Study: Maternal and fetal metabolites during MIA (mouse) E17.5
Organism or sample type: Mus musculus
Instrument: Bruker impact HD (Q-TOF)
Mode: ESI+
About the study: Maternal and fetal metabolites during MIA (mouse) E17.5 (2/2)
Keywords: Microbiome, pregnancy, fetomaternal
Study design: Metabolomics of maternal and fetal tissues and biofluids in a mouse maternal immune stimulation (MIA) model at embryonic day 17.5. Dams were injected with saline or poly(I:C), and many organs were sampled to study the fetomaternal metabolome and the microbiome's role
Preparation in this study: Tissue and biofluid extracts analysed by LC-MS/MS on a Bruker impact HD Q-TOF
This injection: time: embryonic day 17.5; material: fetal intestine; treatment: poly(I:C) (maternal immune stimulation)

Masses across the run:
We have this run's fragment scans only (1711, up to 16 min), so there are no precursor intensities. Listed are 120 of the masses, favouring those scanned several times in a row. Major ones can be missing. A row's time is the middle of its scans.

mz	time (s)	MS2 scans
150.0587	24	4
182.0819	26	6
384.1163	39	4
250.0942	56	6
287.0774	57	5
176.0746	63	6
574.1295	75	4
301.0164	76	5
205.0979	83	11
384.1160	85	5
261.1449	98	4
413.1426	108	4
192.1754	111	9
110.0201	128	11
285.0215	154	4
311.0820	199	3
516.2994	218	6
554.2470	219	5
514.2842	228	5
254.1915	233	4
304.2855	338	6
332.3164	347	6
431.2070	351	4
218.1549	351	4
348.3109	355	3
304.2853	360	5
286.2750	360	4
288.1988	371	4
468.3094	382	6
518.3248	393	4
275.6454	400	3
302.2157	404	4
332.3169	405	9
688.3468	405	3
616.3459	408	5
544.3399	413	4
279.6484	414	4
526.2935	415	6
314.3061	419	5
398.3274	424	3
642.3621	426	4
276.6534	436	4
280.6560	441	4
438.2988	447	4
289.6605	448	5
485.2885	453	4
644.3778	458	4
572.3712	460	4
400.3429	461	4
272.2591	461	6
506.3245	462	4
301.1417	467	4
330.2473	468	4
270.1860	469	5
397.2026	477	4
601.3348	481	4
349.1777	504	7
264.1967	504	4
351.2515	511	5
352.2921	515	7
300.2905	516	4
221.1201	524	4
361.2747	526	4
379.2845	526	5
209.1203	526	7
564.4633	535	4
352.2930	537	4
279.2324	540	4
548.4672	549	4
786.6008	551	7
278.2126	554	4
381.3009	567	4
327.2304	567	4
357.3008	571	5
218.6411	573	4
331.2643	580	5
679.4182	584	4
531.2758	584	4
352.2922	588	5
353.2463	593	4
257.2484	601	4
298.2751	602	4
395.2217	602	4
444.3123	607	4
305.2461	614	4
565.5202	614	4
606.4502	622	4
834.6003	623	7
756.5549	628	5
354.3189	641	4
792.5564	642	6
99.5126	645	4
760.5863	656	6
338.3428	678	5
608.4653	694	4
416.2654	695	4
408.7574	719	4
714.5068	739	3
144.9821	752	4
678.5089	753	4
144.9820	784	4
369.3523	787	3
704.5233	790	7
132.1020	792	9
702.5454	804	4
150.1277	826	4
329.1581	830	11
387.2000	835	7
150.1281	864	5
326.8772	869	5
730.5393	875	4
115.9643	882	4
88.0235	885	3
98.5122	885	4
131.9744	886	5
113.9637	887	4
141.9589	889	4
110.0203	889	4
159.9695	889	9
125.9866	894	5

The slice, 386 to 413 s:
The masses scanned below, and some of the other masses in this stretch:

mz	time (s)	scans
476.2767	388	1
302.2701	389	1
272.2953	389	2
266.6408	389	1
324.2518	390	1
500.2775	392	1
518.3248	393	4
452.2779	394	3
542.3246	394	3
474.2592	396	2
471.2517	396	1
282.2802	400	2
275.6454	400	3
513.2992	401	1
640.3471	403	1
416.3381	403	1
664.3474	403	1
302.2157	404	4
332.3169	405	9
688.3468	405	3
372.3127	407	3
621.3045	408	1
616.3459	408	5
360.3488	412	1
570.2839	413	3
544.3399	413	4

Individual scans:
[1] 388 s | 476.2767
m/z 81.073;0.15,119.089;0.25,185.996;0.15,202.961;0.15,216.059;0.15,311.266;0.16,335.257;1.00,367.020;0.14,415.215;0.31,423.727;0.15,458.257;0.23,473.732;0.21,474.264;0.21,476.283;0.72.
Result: The ion is best explained as C23H43NO7P+.
Peak formulas, by exact mass:
m/z 476.283 C23H43NO7P+ precursor
m/z 415.215 C20H34NO6P+•
m/z 335.257 C21H35O3+
m/z 185.996 C6H5NO4P+

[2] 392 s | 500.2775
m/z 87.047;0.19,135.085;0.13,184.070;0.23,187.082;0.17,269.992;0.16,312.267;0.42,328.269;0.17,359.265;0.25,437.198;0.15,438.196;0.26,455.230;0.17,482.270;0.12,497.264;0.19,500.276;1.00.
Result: Composition C25H43NO7P+; not identified further. A better scan would help confirm this.

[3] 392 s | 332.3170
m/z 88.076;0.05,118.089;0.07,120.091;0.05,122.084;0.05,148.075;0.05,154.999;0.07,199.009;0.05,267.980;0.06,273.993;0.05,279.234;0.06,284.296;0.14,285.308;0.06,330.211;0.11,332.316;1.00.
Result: Ion formula probably C19H42NO3+. A better scan would help confirm this.

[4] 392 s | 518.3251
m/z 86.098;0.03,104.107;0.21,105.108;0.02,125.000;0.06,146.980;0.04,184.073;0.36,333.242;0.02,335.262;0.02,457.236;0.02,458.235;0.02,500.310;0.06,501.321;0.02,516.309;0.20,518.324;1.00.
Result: Likely formula C26H48NO7P ([M+H]+, ion C26H49NO7P+).
Peak formulas, by exact mass:
m/z 518.324 C26H49NO7P+ precursor
m/z 333.242 C21H33O3+
m/z 184.073 C5H15NO4P+
m/z 125.000 C2H6O4P+
m/z 104.107 C5H14NO+

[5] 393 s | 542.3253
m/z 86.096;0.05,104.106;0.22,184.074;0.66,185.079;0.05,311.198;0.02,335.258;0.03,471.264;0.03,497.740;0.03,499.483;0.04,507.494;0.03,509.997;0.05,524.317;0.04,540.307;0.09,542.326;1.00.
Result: Probably LPC 20:5, C28H48NO7P, as [M+H]+.
Peak formulas, by exact mass:
m/z 542.326 C28H49NO7P+ precursor
m/z 524.317 C28H47NO6P+ (loss of H2O)
m/z 471.264 C28H40O4P+
m/z 184.074 C5H15NO4P+
m/z 104.106 C5H14NO+
m/z 86.096 C5H12N+

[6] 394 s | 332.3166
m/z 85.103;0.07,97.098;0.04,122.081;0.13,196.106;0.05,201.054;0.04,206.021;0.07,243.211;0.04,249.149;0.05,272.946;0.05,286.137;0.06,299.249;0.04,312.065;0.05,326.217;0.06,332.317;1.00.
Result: Ion formula probably C19H42NO3+.

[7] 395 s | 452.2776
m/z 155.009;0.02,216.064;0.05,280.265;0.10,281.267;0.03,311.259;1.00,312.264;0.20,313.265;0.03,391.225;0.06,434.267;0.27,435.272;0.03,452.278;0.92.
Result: Level 3: LPE 16:1 | C21H42NO7P | [M+H]+.
Peak formulas, by exact mass:
m/z 452.278 C21H43NO7P+ precursor
m/z 434.267 C21H41NO6P+ (loss of H2O)
m/z 391.225 C19H36O6P+ (loss of C2H7NO)
m/z 311.259 C19H35O3+
m/z 280.265 C18H34NO+
m/z 216.064 C5H15NO6P+

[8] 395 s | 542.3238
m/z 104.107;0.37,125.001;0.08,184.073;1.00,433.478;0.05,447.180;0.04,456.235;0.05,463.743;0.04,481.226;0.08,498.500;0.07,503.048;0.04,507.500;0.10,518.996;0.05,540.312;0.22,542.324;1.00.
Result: [M+H]+ of LPC 20:5, C28H48NO7P (rule-based lipid annotation).
Peak formulas, by exact mass:
m/z 542.324 C28H49NO7P+ precursor
m/z 184.073 C5H15NO4P+
m/z 125.001 C2H6O4P+
m/z 104.107 C5H14NO+

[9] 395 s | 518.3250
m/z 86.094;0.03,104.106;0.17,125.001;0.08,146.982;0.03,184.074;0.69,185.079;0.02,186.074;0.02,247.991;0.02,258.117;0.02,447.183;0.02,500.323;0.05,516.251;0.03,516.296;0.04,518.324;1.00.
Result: Likely formula C26H48NO7P ([M+H]+, ion C26H49NO7P+). A better scan would help confirm this.
Peak formulas, by exact mass:
m/z 518.324 C26H49NO7P+ precursor
m/z 184.074 C5H15NO4P+
m/z 125.001 C2H6O4P+

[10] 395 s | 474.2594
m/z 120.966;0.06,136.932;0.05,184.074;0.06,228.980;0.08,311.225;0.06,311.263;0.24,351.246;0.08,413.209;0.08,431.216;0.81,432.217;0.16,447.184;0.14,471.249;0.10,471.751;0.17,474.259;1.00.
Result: Comes out with scan 7, and the two masses fit one molecule, C21H42NO7P, as [M+H]+ there and [M+Na]+ here. Probably LPE 16:1, C21H42NO7P, as [M+Na]+.
Peak formulas, by exact mass:
m/z 474.259 C21H42NNaO7P+ precursor
m/z 431.216 C19H37NaO7P+ (loss of C2H5N)
m/z 413.209 C19H35NaO6P+ (loss of C2H7NO)

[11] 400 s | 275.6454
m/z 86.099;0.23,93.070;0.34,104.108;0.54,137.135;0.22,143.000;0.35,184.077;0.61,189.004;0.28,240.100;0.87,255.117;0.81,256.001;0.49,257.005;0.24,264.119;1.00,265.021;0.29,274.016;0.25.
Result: No confident match or formula.

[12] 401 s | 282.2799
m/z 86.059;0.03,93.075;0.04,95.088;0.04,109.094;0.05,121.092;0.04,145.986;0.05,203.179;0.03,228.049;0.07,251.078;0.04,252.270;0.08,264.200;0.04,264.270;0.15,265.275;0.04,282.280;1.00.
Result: Likely formula C18H35NO ([M+H]+, ion C18H36NO+).

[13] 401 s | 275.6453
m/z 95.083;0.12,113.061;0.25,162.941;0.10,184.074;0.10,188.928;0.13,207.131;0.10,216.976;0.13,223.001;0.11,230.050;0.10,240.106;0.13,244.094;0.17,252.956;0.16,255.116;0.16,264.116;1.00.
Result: Not annotated.

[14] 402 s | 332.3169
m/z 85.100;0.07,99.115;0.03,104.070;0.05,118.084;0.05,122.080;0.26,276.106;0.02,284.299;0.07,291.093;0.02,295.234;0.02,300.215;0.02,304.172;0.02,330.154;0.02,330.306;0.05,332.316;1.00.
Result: Ion formula probably C19H42NO3+. A better scan would help confirm this.

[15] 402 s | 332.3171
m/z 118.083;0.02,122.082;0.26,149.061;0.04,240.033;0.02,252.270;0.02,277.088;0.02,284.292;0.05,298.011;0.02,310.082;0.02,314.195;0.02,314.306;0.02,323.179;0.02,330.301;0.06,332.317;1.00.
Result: Ion formula probably C19H42NO3+.
Peak formulas, by exact mass:
m/z 332.317 C19H42NO3+ precursor
m/z 314.306 C19H40NO2+ (loss of H2O)
m/z 252.270 C17H34N+
m/z 122.082 C4H12NO3+

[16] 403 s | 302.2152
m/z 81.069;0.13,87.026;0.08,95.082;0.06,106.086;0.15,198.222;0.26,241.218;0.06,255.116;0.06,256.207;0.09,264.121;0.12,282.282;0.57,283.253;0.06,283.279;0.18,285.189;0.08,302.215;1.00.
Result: Ion formula probably C16H32NO2S+. A better scan would help confirm this.

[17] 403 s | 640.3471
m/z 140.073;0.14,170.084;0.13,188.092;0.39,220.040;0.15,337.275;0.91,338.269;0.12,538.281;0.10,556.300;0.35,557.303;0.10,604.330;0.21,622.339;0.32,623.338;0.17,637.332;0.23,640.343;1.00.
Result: Ion formula probably C29H55NO12P+. Class: Glycerophospholipids.
Ranked candidates for C29H54NO12P [M+H]+:
0.23 Hexosyl LPE 18:2, CCCCCC=CCC=CCCCCCCCC(=O)OC(CO)COP(=O)(O)OCCNC1OC(CO)C(O)C(O)C1O
0.16 CCCCCC=CCC=CCCCCCCCC(=O)OC(CO)COP(=O)(O)OCCNCC1(O)OCC(O)C(O)C1O
0.14 CCCCCC=CCC=CCCCCCCCC(=O)OCC(O)COP(=O)(O)OCCNCC1(O)OCC(O)C(O)C1O
0.47 something else
Peak formulas, by exact mass:
m/z 640.343 C29H55NO12P+ precursor
m/z 622.339 C29H53NO11P+ (loss of H2O)
m/z 604.330 C29H51NO10P+ (loss of 2 H2O)
m/z 538.281 C24H45NO10P+
m/z 338.269 C20H36NO3+
m/z 337.275 C21H37O3+
m/z 188.092 C8H14NO4+

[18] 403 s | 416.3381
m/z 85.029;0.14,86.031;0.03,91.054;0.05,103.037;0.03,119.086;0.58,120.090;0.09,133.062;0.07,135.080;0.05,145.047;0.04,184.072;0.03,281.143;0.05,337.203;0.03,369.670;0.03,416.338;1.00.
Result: Fragments with one fitting formula: 119.086 C9H11+, 91.054 C7H7+, 85.029 C4H5O2+. Formula candidates: C23H46NO5+ 0.31.

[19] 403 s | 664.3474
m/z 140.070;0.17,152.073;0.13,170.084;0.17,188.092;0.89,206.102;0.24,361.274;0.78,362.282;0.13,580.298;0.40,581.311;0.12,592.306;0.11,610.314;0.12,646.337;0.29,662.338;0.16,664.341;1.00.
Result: Neutral losses: H2O to 646.337, 3 H2O to 610.314.

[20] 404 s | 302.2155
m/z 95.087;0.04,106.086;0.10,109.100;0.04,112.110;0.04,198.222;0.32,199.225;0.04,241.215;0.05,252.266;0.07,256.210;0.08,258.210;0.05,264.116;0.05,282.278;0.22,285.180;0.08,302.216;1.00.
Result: Ion formula probably C16H32NO2S+. A better scan would help confirm this.

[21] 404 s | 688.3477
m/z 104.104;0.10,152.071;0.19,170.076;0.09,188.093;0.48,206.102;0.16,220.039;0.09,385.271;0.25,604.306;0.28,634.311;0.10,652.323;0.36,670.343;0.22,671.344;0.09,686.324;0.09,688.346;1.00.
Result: Not annotated.

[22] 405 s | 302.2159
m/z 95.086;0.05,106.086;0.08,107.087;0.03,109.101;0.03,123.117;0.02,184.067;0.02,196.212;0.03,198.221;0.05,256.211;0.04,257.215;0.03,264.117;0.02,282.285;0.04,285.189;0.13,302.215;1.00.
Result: Likely formula C16H31NO2S ([M+H]+, ion C16H32NO2S+). Class: Carboxylic acids and derivatives. A better scan would help confirm this.
Ranked candidates for C16H31NO2S [M+H]+:
0.39 2-dodecyl-1,3-thiazolidine-4-carboxylic acid, CCCCCCCCCCCCC1NC(C(=O)O)CS1
0.61 something else
Peak formulas, by exact mass:
m/z 302.215 C16H32NO2S+ precursor
m/z 285.189 C16H29O2S+ (loss of NH3)
m/z 256.211 C15H30NS+ (loss of CH2O2)
m/z 198.221 C13H28N+
m/z 123.117 C9H15+
m/z 109.101 C8H13+
m/z 106.086 C4H12NO2+
m/z 95.086 C7H11+

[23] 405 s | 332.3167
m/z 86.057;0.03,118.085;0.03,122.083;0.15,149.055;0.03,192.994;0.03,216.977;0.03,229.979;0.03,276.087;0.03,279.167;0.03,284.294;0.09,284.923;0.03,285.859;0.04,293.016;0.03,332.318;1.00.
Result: Ion formula probably C19H42NO3+.

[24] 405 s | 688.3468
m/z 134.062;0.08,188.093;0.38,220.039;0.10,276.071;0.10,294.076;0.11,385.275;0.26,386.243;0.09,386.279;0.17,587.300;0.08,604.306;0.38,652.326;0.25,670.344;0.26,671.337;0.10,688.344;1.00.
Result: Neutral losses: 2 H2O to 652.326.

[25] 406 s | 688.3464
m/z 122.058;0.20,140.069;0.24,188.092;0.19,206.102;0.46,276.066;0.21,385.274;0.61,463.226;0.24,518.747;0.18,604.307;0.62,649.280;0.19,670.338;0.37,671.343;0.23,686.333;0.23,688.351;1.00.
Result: Neutral losses: H2O to 670.338. Formula candidates: C38H51NNaO9+ 0.45.

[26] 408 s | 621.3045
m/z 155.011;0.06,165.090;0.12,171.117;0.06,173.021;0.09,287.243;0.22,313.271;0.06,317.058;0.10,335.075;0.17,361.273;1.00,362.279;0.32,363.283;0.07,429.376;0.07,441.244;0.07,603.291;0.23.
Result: Probably LPI 20:4, C29H49O12P, as [M+H]+.
Peak formulas, by exact mass:
m/z 603.291 C29H48O11P+ (loss of H2O)
m/z 361.273 C23H37O3+
m/z 173.021 C3H10O6P+
m/z 171.117 C13H15+
m/z 165.090 C10H13O2+
m/z 155.011 C3H8O5P+

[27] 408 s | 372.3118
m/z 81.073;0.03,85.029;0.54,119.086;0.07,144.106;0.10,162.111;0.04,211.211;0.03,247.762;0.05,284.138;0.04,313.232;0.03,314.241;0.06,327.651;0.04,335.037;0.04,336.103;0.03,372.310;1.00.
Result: Composition C21H42NO4+; not identified further. Class: Fatty Acyls.
Peak formulas, by exact mass:
m/z 372.310 C21H42NO4+ precursor
m/z 119.086 C9H11+
m/z 85.029 C4H5O2+

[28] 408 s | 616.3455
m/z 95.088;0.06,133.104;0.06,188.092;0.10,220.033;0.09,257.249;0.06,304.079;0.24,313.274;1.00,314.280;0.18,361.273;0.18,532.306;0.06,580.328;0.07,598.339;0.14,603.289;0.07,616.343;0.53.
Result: Likely formula C27H54NO12P ([M+H]+, ion C27H55NO12P+). Class: Glycerophospholipids. A better scan would help confirm this.
Ranked candidates for C27H54NO12P [M+H]+:
0.18 CCCCCCCCCCCCCCCC(=O)OCC(O)COP(=O)(O)OCCNCC1(O)OCC(O)C(O)C1O
0.08 CCCCCCCCCCCCCCCC(=O)OC(CO)COP(=O)(O)OCCNCC1(O)OCC(O)C(O)C1O
0.74 something else
Peak formulas, by exact mass:
m/z 598.339 C27H53NO11P+ (loss of H2O)
m/z 580.328 C27H51NO10P+ (loss of 2 H2O)
m/z 532.306 C26H47NO8P+
m/z 313.274 C19H37O3+
m/z 304.079 C8H19NO9P+
m/z 257.249 C16H33O2+
m/z 188.092 C8H14NO4+

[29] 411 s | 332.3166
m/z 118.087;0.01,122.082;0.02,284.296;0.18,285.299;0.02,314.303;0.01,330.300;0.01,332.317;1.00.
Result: Likely formula C19H41NO3 ([M+H]+, ion C19H42NO3+).
Ranked candidates for C19H41NO3 [M+H]+:
0.20 CCCCCCCCCCCCCCC[N+]([O-])(CCO)CCO (in silico)
0.80 something else
Peak formulas, by exact mass:
m/z 332.317 C19H42NO3+ precursor
m/z 284.296 C18H38NO+ (loss of CH4O2)
m/z 122.082 C4H12NO3+

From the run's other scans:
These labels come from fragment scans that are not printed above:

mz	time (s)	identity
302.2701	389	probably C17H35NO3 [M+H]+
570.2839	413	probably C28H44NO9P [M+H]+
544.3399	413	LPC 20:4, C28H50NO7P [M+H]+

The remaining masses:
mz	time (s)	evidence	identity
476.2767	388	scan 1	C23H43NO7P+
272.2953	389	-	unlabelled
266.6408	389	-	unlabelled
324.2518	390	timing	probably [M+Na]+ of the molecule that gives 302.2701 (C17H35NO3)
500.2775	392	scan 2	probably C25H43NO7P+
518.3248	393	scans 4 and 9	probably C26H48NO7P [M+H]+
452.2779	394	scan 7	LPE 16:1, C21H42NO7P [M+H]+
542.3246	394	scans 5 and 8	likely LPC 20:5, C28H48NO7P [M+H]+
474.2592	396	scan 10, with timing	probably [M+Na]+ of the molecule that gives 452.2779 (LPE 16:1)
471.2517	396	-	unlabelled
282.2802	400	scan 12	probably C18H35NO [M+H]+
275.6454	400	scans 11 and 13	unlabelled
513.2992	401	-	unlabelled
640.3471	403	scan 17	tentatively C29H55NO12P+
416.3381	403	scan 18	unlabelled
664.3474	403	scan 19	unlabelled
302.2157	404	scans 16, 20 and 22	probably C16H31NO2S [M+H]+
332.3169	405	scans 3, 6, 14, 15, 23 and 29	probably C19H41NO3 [M+H]+
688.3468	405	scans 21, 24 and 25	unlabelled
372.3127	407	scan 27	C21H42NO4+
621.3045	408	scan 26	likely LPI 20:4, C29H49O12P [M+H]+
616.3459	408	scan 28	probably C27H54NO12P [M+H]+
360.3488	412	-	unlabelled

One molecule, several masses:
- At 389 s, 2 masses probably come from one molecule, C17H35NO3: 302.2701 [M+H]+ and 324.2518 [M+Na]+.
- At 394 s, 2 masses probably come from one molecule, LPE 16:1 (C21H42NO7P): 452.2779 [M+H]+ and 474.2592 [M+Na]+.